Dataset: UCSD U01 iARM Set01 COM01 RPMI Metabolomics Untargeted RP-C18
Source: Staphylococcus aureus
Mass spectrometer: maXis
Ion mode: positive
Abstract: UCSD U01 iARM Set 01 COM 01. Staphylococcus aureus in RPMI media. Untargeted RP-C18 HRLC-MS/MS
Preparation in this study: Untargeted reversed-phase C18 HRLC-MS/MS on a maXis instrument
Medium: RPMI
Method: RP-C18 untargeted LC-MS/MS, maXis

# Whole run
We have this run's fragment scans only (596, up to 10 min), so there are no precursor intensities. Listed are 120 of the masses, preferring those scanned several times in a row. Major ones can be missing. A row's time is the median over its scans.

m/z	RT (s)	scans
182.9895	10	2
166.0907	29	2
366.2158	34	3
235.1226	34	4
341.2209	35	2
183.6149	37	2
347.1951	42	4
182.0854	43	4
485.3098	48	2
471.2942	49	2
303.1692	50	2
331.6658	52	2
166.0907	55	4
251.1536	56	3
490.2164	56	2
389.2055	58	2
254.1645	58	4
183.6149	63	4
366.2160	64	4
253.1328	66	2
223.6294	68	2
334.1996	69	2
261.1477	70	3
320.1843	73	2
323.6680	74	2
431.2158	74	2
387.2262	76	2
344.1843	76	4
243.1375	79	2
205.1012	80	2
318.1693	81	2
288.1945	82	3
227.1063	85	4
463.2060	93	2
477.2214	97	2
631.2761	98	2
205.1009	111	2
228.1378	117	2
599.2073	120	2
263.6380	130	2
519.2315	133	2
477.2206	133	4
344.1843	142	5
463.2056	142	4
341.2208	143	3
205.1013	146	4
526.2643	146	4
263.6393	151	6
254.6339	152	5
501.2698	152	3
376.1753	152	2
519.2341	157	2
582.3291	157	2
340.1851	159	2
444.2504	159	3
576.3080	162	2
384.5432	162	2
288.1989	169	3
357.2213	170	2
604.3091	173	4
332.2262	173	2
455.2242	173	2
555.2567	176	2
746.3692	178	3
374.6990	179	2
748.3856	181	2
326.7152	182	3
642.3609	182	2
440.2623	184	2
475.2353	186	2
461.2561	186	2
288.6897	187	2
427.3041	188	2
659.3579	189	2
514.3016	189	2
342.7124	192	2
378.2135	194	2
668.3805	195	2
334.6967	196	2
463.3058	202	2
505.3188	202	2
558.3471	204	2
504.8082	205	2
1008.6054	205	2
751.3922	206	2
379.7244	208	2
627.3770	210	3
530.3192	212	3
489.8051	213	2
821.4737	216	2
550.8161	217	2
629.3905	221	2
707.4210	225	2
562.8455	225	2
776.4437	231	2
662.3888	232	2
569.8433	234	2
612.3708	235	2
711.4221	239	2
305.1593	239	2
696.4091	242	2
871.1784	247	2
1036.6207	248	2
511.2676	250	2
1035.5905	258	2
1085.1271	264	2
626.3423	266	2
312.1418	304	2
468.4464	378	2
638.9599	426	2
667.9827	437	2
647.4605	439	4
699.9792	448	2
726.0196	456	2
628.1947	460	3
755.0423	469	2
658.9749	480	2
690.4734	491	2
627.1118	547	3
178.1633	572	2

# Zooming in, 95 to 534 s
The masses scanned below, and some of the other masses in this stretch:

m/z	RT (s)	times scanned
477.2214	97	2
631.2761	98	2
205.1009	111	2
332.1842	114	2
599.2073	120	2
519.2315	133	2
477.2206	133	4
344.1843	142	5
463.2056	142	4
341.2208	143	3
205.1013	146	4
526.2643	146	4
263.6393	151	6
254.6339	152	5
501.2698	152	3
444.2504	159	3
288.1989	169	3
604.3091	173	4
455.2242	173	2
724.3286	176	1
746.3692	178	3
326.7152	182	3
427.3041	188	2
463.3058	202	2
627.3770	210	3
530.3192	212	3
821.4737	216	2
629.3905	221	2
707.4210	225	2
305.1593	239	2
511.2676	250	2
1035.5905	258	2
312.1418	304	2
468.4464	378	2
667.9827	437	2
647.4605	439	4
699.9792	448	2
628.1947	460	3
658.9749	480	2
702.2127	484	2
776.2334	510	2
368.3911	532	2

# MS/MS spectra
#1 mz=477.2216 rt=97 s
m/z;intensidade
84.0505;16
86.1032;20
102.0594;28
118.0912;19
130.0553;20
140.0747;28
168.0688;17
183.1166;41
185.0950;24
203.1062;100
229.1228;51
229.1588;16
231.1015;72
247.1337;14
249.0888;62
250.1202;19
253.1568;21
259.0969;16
Likely calcium adduct ion: CaC15H39N3O11+. (p = 0.56)

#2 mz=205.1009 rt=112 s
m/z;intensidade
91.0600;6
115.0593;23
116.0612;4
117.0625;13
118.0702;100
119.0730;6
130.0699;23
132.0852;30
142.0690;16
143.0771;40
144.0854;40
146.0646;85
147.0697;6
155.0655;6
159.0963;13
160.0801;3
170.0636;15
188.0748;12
Losses from the precursor: NH3 to 188.0748, H2O + NH3 to 170.0636, CH2O2 to 159.0963, C2H5NO2 to 130.0699. Formula candidates: C8H17N2O2S+ 0.90. The first would be C8H16N2O2S as [M+H]+. Assuming C8H17N2O2S+: peaks explained: 188.0748 C8H14NO2S+, 170.0636 C8H12NOS+, 159.0963 C7H15N2S+, 155.0655 C7H11N2S+, 146.0646 C6H12NOS+, 144.0854 C7H14NS+, 142.0690 C7H12NS+, 132.0852 C6H14NS+, 130.0699 C6H12NS+, 118.0702 C5H12NS+, 115.0593 C6H11S+. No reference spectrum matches.

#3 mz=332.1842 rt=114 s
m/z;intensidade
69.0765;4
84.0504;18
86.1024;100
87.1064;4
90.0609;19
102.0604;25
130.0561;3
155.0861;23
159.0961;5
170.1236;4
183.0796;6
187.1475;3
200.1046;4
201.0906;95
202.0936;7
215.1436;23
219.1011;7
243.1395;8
Tentative composition C14H26N3O6+. The call may need more than this one scan. Some main peaks are unassigned, so the spectrum may be mixed.

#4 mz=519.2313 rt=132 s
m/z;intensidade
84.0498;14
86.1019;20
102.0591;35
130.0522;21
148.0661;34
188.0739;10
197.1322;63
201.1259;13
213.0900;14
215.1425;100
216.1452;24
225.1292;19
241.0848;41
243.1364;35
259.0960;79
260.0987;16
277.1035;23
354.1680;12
Likely formula C21H34N4O11 ([M+H]+, ion C21H35N4O11+). This scan alone may not settle the call. (p = 0.91).
Fragment ions:
197.1322 = C15H17+
215.1425 = C15H19O+
225.1292 = C16H17O+
277.1035 = C10H17N2O7+
354.1680 = C16H24N3O6+ (C5H11NO5 lost)
Ranked candidates for C21H34N4O11 [M+H]+:
CC(C)CC(NC(=O)C(N)CCC(=O)O)C(=O)NC(CCC(=O)O)C(=O)NC(CCC(=O)O)C(=O)O (in silico) (0.13)
other (0.87)

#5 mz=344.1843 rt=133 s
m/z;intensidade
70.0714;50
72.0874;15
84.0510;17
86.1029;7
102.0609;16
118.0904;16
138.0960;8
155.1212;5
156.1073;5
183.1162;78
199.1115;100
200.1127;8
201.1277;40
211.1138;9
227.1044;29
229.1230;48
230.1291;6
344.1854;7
Tentative composition C15H26N3O6+. The call may need more than this one scan. (p = 0.76).
Fragment ions:
183.1162 = C14H15+
199.1115 = C14H15O+
201.1277 = C14H17O+
227.1044 = C10H15N2O4+ (C5H11NO2 lost)
344.1854 = C15H26N3O6+ (precursor)
Ranked candidates for C15H25N3O6 [M+H]+:
Val-Glu-Pro, CC(C)C(N)C(=O)NC(CCC(=O)O)C(=O)N1CCCC1C(=O)O (0.45)
Glu-Val-Pro, CC(C)C(NC(=O)C(N)CCC(=O)O)C(=O)N1CCCC1C(=O)O (0.05)
other (0.50)

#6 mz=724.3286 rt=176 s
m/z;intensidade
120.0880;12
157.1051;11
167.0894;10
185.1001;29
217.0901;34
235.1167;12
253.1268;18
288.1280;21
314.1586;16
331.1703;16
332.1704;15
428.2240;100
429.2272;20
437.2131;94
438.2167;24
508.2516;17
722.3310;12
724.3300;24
Formula candidates: C38H50N3O9S+ 0.08. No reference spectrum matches.

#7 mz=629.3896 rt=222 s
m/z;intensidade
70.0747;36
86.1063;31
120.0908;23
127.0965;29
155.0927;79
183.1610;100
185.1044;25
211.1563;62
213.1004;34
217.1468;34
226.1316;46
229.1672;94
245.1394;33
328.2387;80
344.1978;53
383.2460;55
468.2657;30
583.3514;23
Losses from the precursor: C2H6O to 583.3514. No formula scored well. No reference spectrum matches.

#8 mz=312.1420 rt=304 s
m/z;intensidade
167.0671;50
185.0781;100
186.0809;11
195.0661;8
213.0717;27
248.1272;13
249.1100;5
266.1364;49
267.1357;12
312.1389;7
Losses from the precursor: CH2O2 to 266.1364, CH2O2 + H2O to 248.1272. Formula candidates: C13H23NNaO6+ 0.13. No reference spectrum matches.

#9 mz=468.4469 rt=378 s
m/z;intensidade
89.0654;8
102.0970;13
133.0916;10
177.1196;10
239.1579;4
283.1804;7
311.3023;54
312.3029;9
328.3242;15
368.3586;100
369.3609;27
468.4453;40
Tentative composition C29H58NO3+. The call may need more than this one scan. Some main peaks are unassigned, so the spectrum may be mixed.

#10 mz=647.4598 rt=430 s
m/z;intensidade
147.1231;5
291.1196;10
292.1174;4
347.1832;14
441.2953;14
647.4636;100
Tentatively Irgafos 168, CC(C)(C)c1ccc(OP(Oc2ccc(C(C)(C)C)cc2C(C)(C)C)Oc2ccc(C(C)(C)C)cc2C(C)(C)C)c(C(C)(C)C)c1 or a related isomer (C42H63O3P, [M+H]+). (p = 0.62). Class: Benzene and substituted derivatives.
Fragment ions:
291.1196 = C23H15+
347.1832 = C27H23+
647.4636 = C42H64O3P+ (precursor)
Ranked candidates for C42H63O3P [M+H]+:
Irgafos 168, CC(C)(C)c1ccc(OP(Oc2ccc(C(C)(C)C)cc2C(C)(C)C)Oc2ccc(C(C)(C)C)cc2C(C)(C)C)c(C(C)(C)C)c1 (0.37)
tris(2,6-ditert-butylphenyl) phosphite, CC(C)(C)c1cccc(C(C)(C)C)c1OP(Oc1c(C(C)(C)C)cccc1C(C)(C)C)Oc1c(C(C)(C)C)cccc1C(C)(C)C (0.07)
tris(2,5-ditert-butylphenyl) phosphite, CC(C)(C)c1ccc(C(C)(C)C)c(OP(Oc2cc(C(C)(C)C)ccc2C(C)(C)C)Oc2cc(C(C)(C)C)ccc2C(C)(C)C)c1 (0.04)
tris(3,5-ditert-butylphenyl) phosphite, CC(C)(C)c1cc(OP(Oc2cc(C(C)(C)C)cc(C(C)(C)C)c2)Oc2cc(C(C)(C)C)cc(C(C)(C)C)c2)cc(C(C)(C)C)c1 (0.03)
other (0.49)

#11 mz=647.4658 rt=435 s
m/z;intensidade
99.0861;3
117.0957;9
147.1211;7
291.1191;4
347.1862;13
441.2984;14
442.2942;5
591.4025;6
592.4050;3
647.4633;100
Tentative composition C42H64O3P+. This scan alone may not settle the call.

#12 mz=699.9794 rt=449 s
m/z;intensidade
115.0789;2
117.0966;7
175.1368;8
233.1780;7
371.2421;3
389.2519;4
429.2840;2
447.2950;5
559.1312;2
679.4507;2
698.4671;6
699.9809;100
No formula scored well. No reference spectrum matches.

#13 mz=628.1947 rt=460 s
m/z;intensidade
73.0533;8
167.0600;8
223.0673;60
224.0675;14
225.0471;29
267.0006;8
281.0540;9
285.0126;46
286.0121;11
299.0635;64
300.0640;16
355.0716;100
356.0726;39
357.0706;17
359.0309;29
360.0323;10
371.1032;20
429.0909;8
Reads as siloxane background ion. (p = 0.95)

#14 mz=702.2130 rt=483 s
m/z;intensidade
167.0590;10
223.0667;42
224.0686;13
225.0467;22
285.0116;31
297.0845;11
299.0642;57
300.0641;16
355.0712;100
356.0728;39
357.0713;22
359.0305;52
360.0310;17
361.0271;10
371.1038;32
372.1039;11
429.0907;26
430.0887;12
Reads as siloxane background ion. (p = 0.95)

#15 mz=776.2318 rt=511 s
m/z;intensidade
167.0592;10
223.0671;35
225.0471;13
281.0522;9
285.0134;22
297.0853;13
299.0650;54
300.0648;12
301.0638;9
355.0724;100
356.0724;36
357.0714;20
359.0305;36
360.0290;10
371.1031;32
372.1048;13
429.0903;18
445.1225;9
Reads as siloxane background ion. (p = 0.95)

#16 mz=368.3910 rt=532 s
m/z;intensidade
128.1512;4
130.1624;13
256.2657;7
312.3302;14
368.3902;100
The ion is C24H50NO+. This scan alone may not settle the call.

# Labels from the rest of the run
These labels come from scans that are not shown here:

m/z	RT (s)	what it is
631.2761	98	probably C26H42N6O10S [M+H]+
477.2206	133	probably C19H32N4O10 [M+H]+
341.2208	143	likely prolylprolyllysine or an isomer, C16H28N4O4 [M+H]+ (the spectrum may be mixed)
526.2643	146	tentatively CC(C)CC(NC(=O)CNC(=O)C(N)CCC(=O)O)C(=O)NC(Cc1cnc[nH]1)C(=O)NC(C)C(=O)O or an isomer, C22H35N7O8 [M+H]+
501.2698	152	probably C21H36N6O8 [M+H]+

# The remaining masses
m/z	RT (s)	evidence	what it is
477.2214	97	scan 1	probably a calcium adduct ion
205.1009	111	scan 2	unlabelled
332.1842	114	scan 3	tentatively C14H26N3O6+ (the spectrum may be mixed)
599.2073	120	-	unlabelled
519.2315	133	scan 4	probably C21H34N4O11 [M+H]+
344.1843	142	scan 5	tentatively C15H26N3O6+
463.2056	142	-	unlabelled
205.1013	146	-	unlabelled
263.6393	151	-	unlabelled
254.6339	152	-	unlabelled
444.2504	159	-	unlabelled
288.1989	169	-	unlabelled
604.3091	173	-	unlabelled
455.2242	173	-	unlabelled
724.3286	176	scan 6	unlabelled
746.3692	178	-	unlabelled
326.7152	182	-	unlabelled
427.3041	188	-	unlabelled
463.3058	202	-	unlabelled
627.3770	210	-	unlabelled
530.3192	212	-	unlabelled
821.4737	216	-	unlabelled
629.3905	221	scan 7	unlabelled
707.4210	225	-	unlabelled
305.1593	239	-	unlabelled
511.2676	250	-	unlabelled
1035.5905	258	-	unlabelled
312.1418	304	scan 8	unlabelled
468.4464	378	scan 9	tentatively C29H58NO3+ (the spectrum may be mixed)
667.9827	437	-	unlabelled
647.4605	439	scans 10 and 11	tentatively Irgafos 168 or an isomer, C42H63O3P [M+H]+, usually a lab contaminant
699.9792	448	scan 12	unlabelled
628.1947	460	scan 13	probably a siloxane background ion
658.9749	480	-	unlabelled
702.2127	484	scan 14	probably a siloxane background ion
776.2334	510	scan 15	probably a siloxane background ion
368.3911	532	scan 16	probably C24H50NO+